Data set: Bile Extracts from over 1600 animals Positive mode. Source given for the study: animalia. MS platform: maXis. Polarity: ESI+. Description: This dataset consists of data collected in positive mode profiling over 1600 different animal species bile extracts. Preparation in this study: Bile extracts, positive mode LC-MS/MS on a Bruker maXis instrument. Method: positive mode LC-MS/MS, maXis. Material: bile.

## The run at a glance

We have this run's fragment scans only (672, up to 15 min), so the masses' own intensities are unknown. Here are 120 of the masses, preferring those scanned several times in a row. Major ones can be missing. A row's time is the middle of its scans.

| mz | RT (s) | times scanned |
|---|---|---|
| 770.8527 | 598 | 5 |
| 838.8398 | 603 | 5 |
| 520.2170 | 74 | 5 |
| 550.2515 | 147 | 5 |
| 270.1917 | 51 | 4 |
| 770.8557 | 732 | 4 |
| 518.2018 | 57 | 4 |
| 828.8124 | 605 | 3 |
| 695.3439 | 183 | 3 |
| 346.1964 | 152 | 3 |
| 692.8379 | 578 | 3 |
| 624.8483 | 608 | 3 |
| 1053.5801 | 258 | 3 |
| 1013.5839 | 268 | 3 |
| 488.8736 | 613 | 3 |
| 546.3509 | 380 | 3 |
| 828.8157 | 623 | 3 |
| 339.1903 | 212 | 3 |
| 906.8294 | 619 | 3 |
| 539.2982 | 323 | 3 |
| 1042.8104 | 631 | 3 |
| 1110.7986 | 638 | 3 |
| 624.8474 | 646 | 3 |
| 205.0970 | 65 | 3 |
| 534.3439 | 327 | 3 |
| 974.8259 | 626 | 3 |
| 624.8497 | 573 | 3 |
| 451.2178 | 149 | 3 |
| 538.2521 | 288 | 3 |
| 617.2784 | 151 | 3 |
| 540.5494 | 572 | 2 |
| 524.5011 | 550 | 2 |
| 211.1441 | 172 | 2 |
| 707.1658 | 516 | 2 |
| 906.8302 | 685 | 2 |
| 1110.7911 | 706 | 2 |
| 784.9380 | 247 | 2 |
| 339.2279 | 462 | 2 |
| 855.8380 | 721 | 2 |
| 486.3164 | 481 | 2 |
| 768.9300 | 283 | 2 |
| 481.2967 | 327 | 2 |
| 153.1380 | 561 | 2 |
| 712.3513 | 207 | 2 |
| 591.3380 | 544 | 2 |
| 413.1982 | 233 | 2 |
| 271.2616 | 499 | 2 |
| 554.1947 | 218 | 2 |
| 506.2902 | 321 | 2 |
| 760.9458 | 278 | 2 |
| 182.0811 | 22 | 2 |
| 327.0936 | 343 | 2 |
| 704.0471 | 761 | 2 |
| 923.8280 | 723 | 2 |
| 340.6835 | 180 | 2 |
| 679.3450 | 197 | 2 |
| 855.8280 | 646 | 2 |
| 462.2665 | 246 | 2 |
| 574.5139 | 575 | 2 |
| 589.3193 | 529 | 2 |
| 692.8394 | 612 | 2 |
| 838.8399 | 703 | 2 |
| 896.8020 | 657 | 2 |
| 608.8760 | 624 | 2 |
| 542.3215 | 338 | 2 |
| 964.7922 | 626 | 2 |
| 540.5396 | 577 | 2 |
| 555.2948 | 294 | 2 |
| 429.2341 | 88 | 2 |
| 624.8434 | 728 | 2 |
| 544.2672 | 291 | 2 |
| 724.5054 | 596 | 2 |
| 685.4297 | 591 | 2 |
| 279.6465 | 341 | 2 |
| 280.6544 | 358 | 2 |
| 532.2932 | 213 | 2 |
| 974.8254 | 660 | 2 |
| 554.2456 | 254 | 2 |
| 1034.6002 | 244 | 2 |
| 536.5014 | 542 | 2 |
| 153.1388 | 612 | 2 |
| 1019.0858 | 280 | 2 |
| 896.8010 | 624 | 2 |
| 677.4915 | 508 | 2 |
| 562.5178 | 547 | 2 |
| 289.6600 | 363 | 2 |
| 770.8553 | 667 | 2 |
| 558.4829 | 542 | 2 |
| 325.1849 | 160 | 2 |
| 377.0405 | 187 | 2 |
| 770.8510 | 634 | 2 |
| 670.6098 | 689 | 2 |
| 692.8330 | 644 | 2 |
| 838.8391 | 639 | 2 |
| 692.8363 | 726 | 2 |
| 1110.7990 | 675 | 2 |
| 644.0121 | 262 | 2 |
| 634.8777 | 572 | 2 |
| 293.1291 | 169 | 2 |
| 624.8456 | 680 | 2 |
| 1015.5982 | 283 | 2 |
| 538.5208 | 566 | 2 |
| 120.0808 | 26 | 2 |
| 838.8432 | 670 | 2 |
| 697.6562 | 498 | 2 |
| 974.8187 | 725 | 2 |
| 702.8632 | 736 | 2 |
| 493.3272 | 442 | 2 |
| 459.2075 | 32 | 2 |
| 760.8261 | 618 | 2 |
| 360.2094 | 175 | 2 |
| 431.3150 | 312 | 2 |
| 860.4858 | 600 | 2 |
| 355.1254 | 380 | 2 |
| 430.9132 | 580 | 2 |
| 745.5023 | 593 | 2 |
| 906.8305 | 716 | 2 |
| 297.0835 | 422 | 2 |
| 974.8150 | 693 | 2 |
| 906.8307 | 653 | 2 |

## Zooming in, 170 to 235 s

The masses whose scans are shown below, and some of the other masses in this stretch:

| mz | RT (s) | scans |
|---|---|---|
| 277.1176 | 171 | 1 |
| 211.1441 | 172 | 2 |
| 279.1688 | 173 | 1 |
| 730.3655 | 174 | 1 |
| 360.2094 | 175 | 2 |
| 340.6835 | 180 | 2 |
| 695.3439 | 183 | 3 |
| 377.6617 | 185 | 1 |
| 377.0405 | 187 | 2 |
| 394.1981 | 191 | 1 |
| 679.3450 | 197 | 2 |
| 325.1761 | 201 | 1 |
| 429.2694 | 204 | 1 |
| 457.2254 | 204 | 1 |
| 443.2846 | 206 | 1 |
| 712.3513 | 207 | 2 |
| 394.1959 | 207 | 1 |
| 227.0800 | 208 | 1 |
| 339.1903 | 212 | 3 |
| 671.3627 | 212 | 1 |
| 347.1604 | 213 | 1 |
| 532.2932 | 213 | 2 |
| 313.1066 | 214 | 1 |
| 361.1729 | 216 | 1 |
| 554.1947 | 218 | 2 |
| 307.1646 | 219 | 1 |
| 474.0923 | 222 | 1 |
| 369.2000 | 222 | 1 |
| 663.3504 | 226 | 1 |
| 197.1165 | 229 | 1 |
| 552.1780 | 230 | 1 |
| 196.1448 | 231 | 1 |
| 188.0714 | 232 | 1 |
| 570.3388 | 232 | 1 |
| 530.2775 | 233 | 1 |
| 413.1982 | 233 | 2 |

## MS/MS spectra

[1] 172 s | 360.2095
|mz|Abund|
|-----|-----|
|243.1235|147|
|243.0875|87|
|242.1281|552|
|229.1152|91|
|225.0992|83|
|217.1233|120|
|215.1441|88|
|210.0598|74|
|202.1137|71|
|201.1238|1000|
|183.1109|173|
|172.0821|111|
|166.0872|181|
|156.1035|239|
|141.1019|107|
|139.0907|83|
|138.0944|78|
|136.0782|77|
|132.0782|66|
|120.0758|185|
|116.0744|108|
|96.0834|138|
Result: Ion C16H30N3O6+, likely [M+H]+ of C16H29N3O6; structure open. This scan alone may not settle the call.
Chance of each structure for C16H29N3O6 [M+H]+: Asp-Ile-Ile, CCC(C)C(NC(=O)C(NC(=O)C(N)CC(=O)O)C(C)CC)C(=O)O 0.08; Asp-Leu-Ile, CCC(C)C(NC(=O)C(CC(C)C)NC(=O)C(N)CC(=O)O)C(=O)O 0.05; Asp-Leu-Leu, CC(C)CC(NC(=O)C(CC(C)C)NC(=O)C(N)CC(=O)O)C(=O)O 0.05; Asp-Ile-Leu, CCC(C)C(NC(=O)C(N)CC(=O)O)C(=O)NC(CC(C)C)C(=O)O 0.05; none of these 0.77
Peaks: 120.0758 = C3H10N3O2+; 141.1019 = C7H13N2O+; 166.0872 = C9H12NO2+; 201.1238 = C9H17N2O3+; 215.1441 = C15H19O+; 217.1233 = C14H17O2+; 242.1281 = C14H16N3O+; 243.0875 = C11H15O6+; 243.1235 = C12H19O5+

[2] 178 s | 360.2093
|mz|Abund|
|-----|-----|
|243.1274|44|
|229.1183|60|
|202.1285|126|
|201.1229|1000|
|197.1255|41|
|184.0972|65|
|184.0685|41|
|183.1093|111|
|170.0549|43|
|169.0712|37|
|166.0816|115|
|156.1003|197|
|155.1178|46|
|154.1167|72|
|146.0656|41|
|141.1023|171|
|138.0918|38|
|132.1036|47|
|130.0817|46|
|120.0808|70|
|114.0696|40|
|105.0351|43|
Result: Ion C16H30N3O6+, likely [M+H]+ of C16H29N3O6; structure open. This scan alone may not settle the call.
Chance of each structure for C16H29N3O6 [M+H]+: Asp-Ile-Ile, CCC(C)C(NC(=O)C(NC(=O)C(N)CC(=O)O)C(C)CC)C(=O)O 0.08; Asp-Leu-Ile, CCC(C)C(NC(=O)C(CC(C)C)NC(=O)C(N)CC(=O)O)C(=O)O 0.05; Asp-Leu-Leu, CC(C)CC(NC(=O)C(CC(C)C)NC(=O)C(N)CC(=O)O)C(=O)O 0.05; Asp-Ile-Leu, CCC(C)C(NC(=O)C(N)CC(=O)O)C(=O)NC(CC(C)C)C(=O)O 0.05; none of these 0.77
Peaks: 120.0808 = C8H10N+; 141.1023 = C7H13N2O+; 155.1178 = C8H15N2O+; 166.0816 = C4H12N3O4+; 170.0549 = C6H8N3O3+; 184.0972 = C9H14NO3+; 201.1229 = C9H17N2O3+; 229.1183 = C10H17N2O4+

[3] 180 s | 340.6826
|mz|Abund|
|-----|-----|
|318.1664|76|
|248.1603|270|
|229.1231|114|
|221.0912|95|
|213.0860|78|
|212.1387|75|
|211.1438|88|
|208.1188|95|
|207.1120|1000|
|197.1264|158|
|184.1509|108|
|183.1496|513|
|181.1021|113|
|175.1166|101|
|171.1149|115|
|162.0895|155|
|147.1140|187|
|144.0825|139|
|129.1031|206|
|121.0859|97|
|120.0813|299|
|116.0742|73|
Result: Fragments with one fitting formula: 129.1031 C6H13N2O+, 120.0813 C8H10N+. Commonly read as 120.0813 (phenylalanine immonium), though other structures fit. Formula: undetermined. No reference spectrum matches.

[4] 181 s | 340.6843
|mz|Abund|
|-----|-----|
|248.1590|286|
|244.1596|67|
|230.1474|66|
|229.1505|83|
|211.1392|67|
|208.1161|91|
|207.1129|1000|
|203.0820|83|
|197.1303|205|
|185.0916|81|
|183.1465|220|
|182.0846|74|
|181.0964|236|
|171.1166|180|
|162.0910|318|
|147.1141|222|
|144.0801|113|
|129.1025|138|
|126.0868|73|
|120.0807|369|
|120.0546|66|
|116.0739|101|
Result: Fragments with one fitting formula: 120.0807 C8H10N+. Commonly read as 120.0807 (phenylalanine immonium), though other structures fit. Formula: undetermined. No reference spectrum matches.

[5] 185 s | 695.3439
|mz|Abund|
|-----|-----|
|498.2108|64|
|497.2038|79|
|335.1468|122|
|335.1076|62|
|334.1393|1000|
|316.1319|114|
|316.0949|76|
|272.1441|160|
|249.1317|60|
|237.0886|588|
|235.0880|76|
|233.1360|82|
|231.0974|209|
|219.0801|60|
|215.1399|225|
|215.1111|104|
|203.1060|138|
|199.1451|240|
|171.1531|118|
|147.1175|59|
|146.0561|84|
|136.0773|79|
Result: Ion C38H44FN8O4+; neutral C38H43FN8O4, RDBE 21; structure open.
Peaks: 136.0773 = C5H11FNO2+; 146.0561 = C4H8N3O3+; 199.1451 = C10H19N2O2+; 215.1399 = C10H19N2O3+; 233.1360 = C7H17N6O3+; 249.1317 = C7H17N6O4+; 334.1393 = C17H16N7O+; 335.1468 = C14H19N6O4+

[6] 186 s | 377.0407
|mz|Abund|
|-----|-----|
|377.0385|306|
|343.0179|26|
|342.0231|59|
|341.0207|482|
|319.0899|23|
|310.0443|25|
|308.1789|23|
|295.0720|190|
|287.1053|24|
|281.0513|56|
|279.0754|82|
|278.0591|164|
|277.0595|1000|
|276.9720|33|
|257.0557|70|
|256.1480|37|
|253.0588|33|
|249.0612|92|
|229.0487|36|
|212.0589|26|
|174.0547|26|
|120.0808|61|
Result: Mass differences fit 2 H2O to 341.0207. Tentative formulas, best first: C17H11F2N2O4S+ 0.57; C14H12F3N2O5S+ 0.24. If right, neutral C17H10F2N2O4S, [M+H]+. Under C17H11F2N2O4S+: fragments: 341.0207 C17H7F2N2O2S+, 295.0720 C16H11N2O4+, 281.0513 C16H7F2N2O+, 279.0754 C16H11N2O3+. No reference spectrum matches.

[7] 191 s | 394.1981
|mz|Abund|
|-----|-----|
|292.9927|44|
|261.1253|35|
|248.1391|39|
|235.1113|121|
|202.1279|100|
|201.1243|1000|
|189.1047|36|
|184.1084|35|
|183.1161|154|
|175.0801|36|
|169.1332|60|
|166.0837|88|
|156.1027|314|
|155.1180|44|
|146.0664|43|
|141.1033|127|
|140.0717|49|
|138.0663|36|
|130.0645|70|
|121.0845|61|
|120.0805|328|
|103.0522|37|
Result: Tentative composition C19H28N3O6+.
Peaks: 120.0805 = C8H10N+; 130.0645 = C9H8N+; 140.0717 = C7H10NO2+; 141.1033 = C7H13N2O+; 155.1180 = C8H15N2O+; 156.1027 = C8H14NO2+; 169.1332 = C9H17N2O+; 183.1161 = C14H15+; 201.1243 = C9H17N2O3+; 235.1113 = C17H15O+

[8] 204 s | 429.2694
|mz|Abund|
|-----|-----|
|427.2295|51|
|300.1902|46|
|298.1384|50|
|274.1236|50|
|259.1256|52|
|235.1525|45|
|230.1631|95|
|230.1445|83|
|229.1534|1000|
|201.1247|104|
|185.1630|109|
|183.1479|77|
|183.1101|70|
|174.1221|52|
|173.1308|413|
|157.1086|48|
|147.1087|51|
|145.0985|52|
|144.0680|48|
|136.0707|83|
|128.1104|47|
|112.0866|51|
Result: Ion C20H37N4O6+, likely [M+H]+ of C20H36N4O6; structure open. This scan alone may not settle the call.
Chance of each structure for C20H36N4O6 [M+H]+: CC(C)CC(N)C(=O)NC(C(=O)NC(C(=O)N1CCCC1C(=O)O)C(C)C)C(C)O (in silico) 0.07; CCC(C)C(N)C(=O)NC(C(=O)NC(C(=O)N1CCCC1C(=O)O)C(C)C)C(C)O (in silico) 0.04; none of these 0.89
Peaks: 112.0866 = C5H10N3+; 136.0707 = C3H10N3O3+; 157.1086 = C6H13N4O+; 183.1101 = C4H15N4O4+; 201.1247 = C9H17N2O3+; 229.1534 = C11H21N2O3+; 298.1384 = C13H20N3O5+; 300.1902 = C14H26N3O4+

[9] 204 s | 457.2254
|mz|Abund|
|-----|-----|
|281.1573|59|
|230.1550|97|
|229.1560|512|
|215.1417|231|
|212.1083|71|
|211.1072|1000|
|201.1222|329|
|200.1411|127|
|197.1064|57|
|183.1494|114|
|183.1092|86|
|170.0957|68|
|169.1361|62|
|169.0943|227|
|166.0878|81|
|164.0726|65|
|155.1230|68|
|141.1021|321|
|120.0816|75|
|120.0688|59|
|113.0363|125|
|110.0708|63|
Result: Fragments with one fitting formula: 120.0816 C8H10N+, 110.0708 C5H8N3+. Formula: undetermined. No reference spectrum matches.

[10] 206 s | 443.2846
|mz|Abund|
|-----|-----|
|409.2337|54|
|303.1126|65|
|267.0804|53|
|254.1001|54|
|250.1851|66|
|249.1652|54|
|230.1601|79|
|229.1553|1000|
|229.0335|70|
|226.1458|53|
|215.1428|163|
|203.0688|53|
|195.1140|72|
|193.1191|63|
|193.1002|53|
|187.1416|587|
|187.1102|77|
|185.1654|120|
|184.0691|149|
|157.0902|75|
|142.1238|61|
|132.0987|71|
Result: Ion C21H39N4O6+, likely [M+H]+ of C21H38N4O6; structure open. This scan alone may not settle the call.
Peaks: 142.1238 = C8H16NO+; 185.1654 = C10H21N2O+; 193.1002 = C15H13+; 193.1191 = C7H17N2O4+; 195.1140 = C10H15N2O2+; 215.1428 = C15H19O+; 229.1553 = C11H21N2O3+; 249.1652 = C19H21+

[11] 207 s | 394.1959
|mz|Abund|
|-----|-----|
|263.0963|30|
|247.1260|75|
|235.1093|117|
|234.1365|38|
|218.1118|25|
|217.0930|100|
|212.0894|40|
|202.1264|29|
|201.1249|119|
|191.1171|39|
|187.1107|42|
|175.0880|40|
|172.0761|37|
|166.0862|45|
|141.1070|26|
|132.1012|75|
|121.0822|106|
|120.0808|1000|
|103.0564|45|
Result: Ion C19H28N3O6+, likely [M+H]+ of C19H27N3O6; structure open. Class: Polypeptides.
Chance of each structure for C19H27N3O6 [M+H]+: Phe-Asp-Ile, CCC(C)C(NC(=O)C(CC(=O)O)NC(=O)C(N)Cc1ccccc1)C(=O)O 0.19; Phe-Asp-Leu, CC(C)CC(NC(=O)C(CC(=O)O)NC(=O)C(N)Cc1ccccc1)C(=O)O 0.13; none of these 0.68
Peaks: 120.0808 = C8H10N+; 132.1012 = C6H14NO2+; 166.0862 = C9H12NO2+; 201.1249 = C12H15N3+•; 235.1093 = C12H15N2O3+

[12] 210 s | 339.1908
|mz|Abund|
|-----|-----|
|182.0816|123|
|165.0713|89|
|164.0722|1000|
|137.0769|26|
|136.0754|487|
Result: Tentative composition C17H27N2O5+. Another ion of the same compound would help confirm this.

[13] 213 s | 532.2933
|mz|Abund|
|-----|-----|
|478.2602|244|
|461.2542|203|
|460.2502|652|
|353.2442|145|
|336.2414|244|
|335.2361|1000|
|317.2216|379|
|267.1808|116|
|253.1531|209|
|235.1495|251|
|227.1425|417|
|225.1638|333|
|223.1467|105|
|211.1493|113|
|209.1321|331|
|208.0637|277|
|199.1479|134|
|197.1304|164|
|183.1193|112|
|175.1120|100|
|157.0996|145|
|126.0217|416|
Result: Ion C26H46NO8S+, likely [M+H]+ of C26H45NO8S; structure open. Class: Steroids and steroid derivatives.
Chance of each structure for C26H45NO8S [M+H]+: CC(CCC(=O)NCCS(=O)(=O)O)C1CCC2(O)C3C(O)CC4CC(O)CC(O)C4(C)C3CCC12C 0.04; CC(CCC(=O)NCCS(=O)(=O)O)C1CCC2C3C(O)C(O)C4CC(O)CCC4(C)C3CC(O)C12C (in silico) 0.03; CC(CCC(=O)NCCS(=O)(=O)O)C1CCC2C3C(O)CC4CC(O)CC(O)C4(C)C3CC(O)C12C (in silico) 0.03; none of these 0.90
Peaks: 126.0217 = C2H8NO3S+; 175.1120 = C12H15O+; 183.1193 = C11H19S+; 199.1479 = C15H19+; 208.0637 = C7H14NO4S+; 209.1321 = C16H17+; 211.1493 = C16H19+; 223.1467 = C17H19+; 225.1638 = C17H21+; 227.1425 = C16H19O+; 235.1495 = C18H19+; 267.1808 = C12H27O6+; 335.2361 = C24H31O+; 460.2502 = C26H38NO4S+; 478.2602 = C26H40NO5S+ (3 H2O lost)

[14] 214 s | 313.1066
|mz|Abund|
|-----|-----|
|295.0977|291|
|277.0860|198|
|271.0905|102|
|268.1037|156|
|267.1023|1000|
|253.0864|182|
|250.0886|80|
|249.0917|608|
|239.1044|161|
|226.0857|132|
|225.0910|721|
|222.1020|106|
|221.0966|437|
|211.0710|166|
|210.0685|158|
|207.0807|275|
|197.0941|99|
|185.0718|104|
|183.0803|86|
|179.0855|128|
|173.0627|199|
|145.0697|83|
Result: Ion C18H17O5+, likely [M+H]+ of C18H16O5; structure open.
Peaks: 179.0855 = C14H11+; 183.0803 = C13H11O+; 207.0807 = C15H11O+; 210.0685 = C14H10O2+•; 221.0966 = C16H13O+ (C2H4O4 lost); 225.0910 = C15H13O2+ (C3H4O3 lost); 249.0917 = C17H13O2+ (CH2O2 + H2O lost); 253.0864 = C16H13O3+ (C2H4O2 lost); 267.1023 = C17H15O3+ (CH2O2 lost); 277.0860 = C18H13O3+ (2 H2O lost); 295.0977 = C18H15O4+ (H2O lost)

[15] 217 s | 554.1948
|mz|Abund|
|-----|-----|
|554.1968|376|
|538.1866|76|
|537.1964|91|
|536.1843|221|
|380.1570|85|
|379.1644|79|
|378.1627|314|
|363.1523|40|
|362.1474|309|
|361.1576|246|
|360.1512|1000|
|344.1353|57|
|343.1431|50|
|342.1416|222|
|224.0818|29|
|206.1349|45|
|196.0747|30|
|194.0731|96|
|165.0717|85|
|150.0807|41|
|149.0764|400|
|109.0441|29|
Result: Ion C27H34ClFNO8+, likely [M+H]+ of C27H33ClFNO8; structure open.
Chance of each structure for C27H33ClFNO8 [M+H]+: O=C(O)C1OC(OC2(c3ccc(Cl)cc3)CCN(CCCC(O)c3ccc(F)cc3)CC2)C(O)C(O)C1O (in silico) 0.13; O=C(O)C1OC(OC(CCCN2CCC(O)(c3ccc(Cl)cc3)CC2)c2ccc(F)cc2)C(O)C(O)C1O (in silico) 0.09; none of these 0.78
Peaks: 149.0764 = C10H10F+; 165.0717 = C10H10FO+; 206.1349 = C13H17FN+; 342.1416 = C21H22ClFN+; 344.1353 = C15H22NO8+; 362.1474 = C17H27ClO6+•; 378.1627 = C21H26ClFNO2+; 380.1570 = C24H24ClFN+; 536.1843 = C27H32ClFNO7+ (H2O lost); 554.1968 = precursor

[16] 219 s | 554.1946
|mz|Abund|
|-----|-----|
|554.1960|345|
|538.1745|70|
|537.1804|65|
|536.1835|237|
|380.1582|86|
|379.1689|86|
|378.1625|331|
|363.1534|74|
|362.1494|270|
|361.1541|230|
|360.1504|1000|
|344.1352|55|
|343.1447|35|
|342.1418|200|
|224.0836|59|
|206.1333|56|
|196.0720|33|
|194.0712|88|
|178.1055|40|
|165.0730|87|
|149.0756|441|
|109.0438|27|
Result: Ion C27H34ClFNO8+, likely [M+H]+ of C27H33ClFNO8; structure open.
Chance of each structure for C27H33ClFNO8 [M+H]+: O=C(O)C1OC(OC2(c3ccc(Cl)cc3)CCN(CCCC(O)c3ccc(F)cc3)CC2)C(O)C(O)C1O (in silico) 0.13; O=C(O)C1OC(OC(CCCN2CCC(O)(c3ccc(Cl)cc3)CC2)c2ccc(F)cc2)C(O)C(O)C1O (in silico) 0.09; none of these 0.78
Peaks: 149.0756 = C10H10F+; 206.1333 = C13H17FN+; 342.1418 = C21H22ClFN+; 344.1352 = C15H22NO8+; 380.1582 = C24H24ClFN+; 536.1835 = C27H32ClFNO7+ (H2O lost); 554.1960 = precursor

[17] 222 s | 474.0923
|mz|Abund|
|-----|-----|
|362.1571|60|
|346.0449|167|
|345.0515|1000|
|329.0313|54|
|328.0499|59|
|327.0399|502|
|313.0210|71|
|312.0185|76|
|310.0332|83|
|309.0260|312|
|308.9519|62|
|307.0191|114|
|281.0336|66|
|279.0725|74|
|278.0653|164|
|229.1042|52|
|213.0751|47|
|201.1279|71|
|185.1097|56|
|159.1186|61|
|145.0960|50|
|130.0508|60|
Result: Tentative composition C16H20N5O10S+.
Chance of each structure for C16H19N5O10S [M+H]+: NC(CCC(=O)NC(CSc1ccc([N+](=O)[O-])cc1[N+](=O)[O-])C(=O)NCC(=O)O)C(=O)O 0.47; none of these 0.53
Peaks: 130.0508 = C5H8NO3+; 213.0751 = C10H13O5+; 310.0332 = C8H12N3O8S+; 346.0449 = C10H12N5O7S+

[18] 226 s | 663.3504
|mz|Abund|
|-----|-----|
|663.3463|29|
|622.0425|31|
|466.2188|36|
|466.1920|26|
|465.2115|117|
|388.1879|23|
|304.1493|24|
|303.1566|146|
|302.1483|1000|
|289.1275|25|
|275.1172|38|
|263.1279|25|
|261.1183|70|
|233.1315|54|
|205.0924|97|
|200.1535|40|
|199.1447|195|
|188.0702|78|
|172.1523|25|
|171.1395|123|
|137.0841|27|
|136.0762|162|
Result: Likely Tynorphin, CC(C)C(N)C(=O)NC(C(=O)NC(Cc1ccc(O)cc1)C(=O)N1CCCC1C(=O)NC(Cc1c[nH]c2ccccc12)C(=O)O)C(C)C or a close isomer (C35H46N6O7, [M+H]+). Class: Polypeptides.
Peaks: 136.0762 = C8H10NO+; 188.0702 = C11H10NO2+; 199.1447 = C10H19N2O2+; 205.0924 = C6H13N4O4+; 233.1315 = C18H17+; 261.1183 = C9H17N4O5+; 663.3463 = precursor

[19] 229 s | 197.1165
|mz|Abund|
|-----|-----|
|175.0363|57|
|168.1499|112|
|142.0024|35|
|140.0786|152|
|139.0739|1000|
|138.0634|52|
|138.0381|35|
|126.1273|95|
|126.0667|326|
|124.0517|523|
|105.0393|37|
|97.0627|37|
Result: Tentative composition C11H17O3+.

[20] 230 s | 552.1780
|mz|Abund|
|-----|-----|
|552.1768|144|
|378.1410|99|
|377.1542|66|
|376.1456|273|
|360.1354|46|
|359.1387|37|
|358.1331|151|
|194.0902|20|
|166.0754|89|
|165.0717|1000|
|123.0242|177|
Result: [M+H]+ of C27H31ClFNO8; a weak lead is Haloperidol glucuronide, O=C(CCCN1CCC(OC2OC(C(=O)O)C(O)C(O)C2O)(c2ccc(Cl)cc2)CC1)c1ccc(F)cc1 or something close to it. Class: Organooxygen compounds.
Peaks: 123.0242 = C7H4FO+; 165.0717 = C10H10FO+; 378.1410 = C24H22ClFN+; 552.1768 = precursor

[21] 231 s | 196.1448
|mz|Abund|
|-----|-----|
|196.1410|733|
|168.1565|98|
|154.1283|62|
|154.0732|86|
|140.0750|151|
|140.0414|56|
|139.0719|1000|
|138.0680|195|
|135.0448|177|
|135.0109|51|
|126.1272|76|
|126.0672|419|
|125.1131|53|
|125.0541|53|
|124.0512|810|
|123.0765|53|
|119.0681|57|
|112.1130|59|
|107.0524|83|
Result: Fragments with one fitting formula: 126.1272 C8H16N+, 112.1130 C7H14N+. Formula: undetermined. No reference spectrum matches.

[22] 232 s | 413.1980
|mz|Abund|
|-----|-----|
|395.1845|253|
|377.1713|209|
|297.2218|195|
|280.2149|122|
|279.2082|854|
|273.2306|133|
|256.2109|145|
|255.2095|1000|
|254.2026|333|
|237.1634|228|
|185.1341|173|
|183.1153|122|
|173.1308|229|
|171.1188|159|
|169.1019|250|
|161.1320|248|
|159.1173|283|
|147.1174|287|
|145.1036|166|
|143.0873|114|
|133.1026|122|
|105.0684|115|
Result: Fragments with one fitting formula: 169.1019 C13H13+, 161.1320 C12H17+, 159.1173 C12H15+, 147.1174 C11H15+. Formula: undetermined. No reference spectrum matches.

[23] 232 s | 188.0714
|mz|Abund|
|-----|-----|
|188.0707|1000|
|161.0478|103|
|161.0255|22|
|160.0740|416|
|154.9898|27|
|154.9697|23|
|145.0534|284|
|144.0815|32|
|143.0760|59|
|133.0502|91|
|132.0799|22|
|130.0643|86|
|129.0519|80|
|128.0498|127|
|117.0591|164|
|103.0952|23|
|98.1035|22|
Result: Tentative composition C11H10NO2+. This scan alone may not settle the call.

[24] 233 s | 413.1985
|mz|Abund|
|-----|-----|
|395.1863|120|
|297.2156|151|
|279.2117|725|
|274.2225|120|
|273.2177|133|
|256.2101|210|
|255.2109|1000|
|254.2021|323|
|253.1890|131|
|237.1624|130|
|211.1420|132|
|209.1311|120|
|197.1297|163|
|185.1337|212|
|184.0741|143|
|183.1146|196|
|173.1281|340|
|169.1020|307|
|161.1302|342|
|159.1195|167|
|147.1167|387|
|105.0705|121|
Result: Fragments with one fitting formula: 169.1020 C13H13+, 147.1167 C11H15+, 105.0705 C8H9+. Formula: undetermined. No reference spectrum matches.

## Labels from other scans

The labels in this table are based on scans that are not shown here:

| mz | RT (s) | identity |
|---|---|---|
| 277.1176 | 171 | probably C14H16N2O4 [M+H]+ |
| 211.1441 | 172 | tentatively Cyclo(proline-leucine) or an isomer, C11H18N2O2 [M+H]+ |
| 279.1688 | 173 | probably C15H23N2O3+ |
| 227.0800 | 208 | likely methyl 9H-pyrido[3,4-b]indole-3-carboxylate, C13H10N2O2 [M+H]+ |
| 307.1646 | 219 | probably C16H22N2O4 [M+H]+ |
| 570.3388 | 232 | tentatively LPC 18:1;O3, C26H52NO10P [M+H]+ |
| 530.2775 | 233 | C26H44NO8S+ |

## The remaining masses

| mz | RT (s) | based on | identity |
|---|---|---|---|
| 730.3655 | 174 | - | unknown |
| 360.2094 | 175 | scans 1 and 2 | probably C16H29N3O6 [M+H]+ |
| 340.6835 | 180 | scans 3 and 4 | unknown |
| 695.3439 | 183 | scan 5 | C38H44FN8O4+ |
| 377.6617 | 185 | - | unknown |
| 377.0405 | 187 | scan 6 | unknown |
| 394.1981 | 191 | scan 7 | tentatively C19H28N3O6+ |
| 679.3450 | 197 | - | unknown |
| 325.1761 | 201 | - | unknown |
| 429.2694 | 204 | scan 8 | probably C20H36N4O6 [M+H]+ |
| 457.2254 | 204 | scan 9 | unknown |
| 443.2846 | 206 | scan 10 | probably C21H38N4O6 [M+H]+ |
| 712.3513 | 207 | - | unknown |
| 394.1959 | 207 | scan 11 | probably C19H27N3O6 [M+H]+ |
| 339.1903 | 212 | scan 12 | tentatively C17H27N2O5+ |
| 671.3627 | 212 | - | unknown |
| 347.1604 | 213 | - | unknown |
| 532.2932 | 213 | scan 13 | probably C26H45NO8S [M+H]+ |
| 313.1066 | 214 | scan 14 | probably C18H16O5 [M+H]+ |
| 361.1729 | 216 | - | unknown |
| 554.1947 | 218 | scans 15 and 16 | probably C27H33ClFNO8 [M+H]+ |
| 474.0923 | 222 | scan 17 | tentatively C16H20N5O10S+ |
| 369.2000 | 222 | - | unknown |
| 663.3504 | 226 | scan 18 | likely Tynorphin or an isomer, C35H46N6O7 [M+H]+ |
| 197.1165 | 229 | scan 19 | tentatively C11H17O3+ |
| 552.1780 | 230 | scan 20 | tentatively Haloperidol glucuronide or an isomer, C27H31ClFNO8 [M+H]+ |
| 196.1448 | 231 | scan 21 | unknown |
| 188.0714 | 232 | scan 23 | tentatively C11H10NO2+ |
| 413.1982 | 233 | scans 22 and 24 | unknown |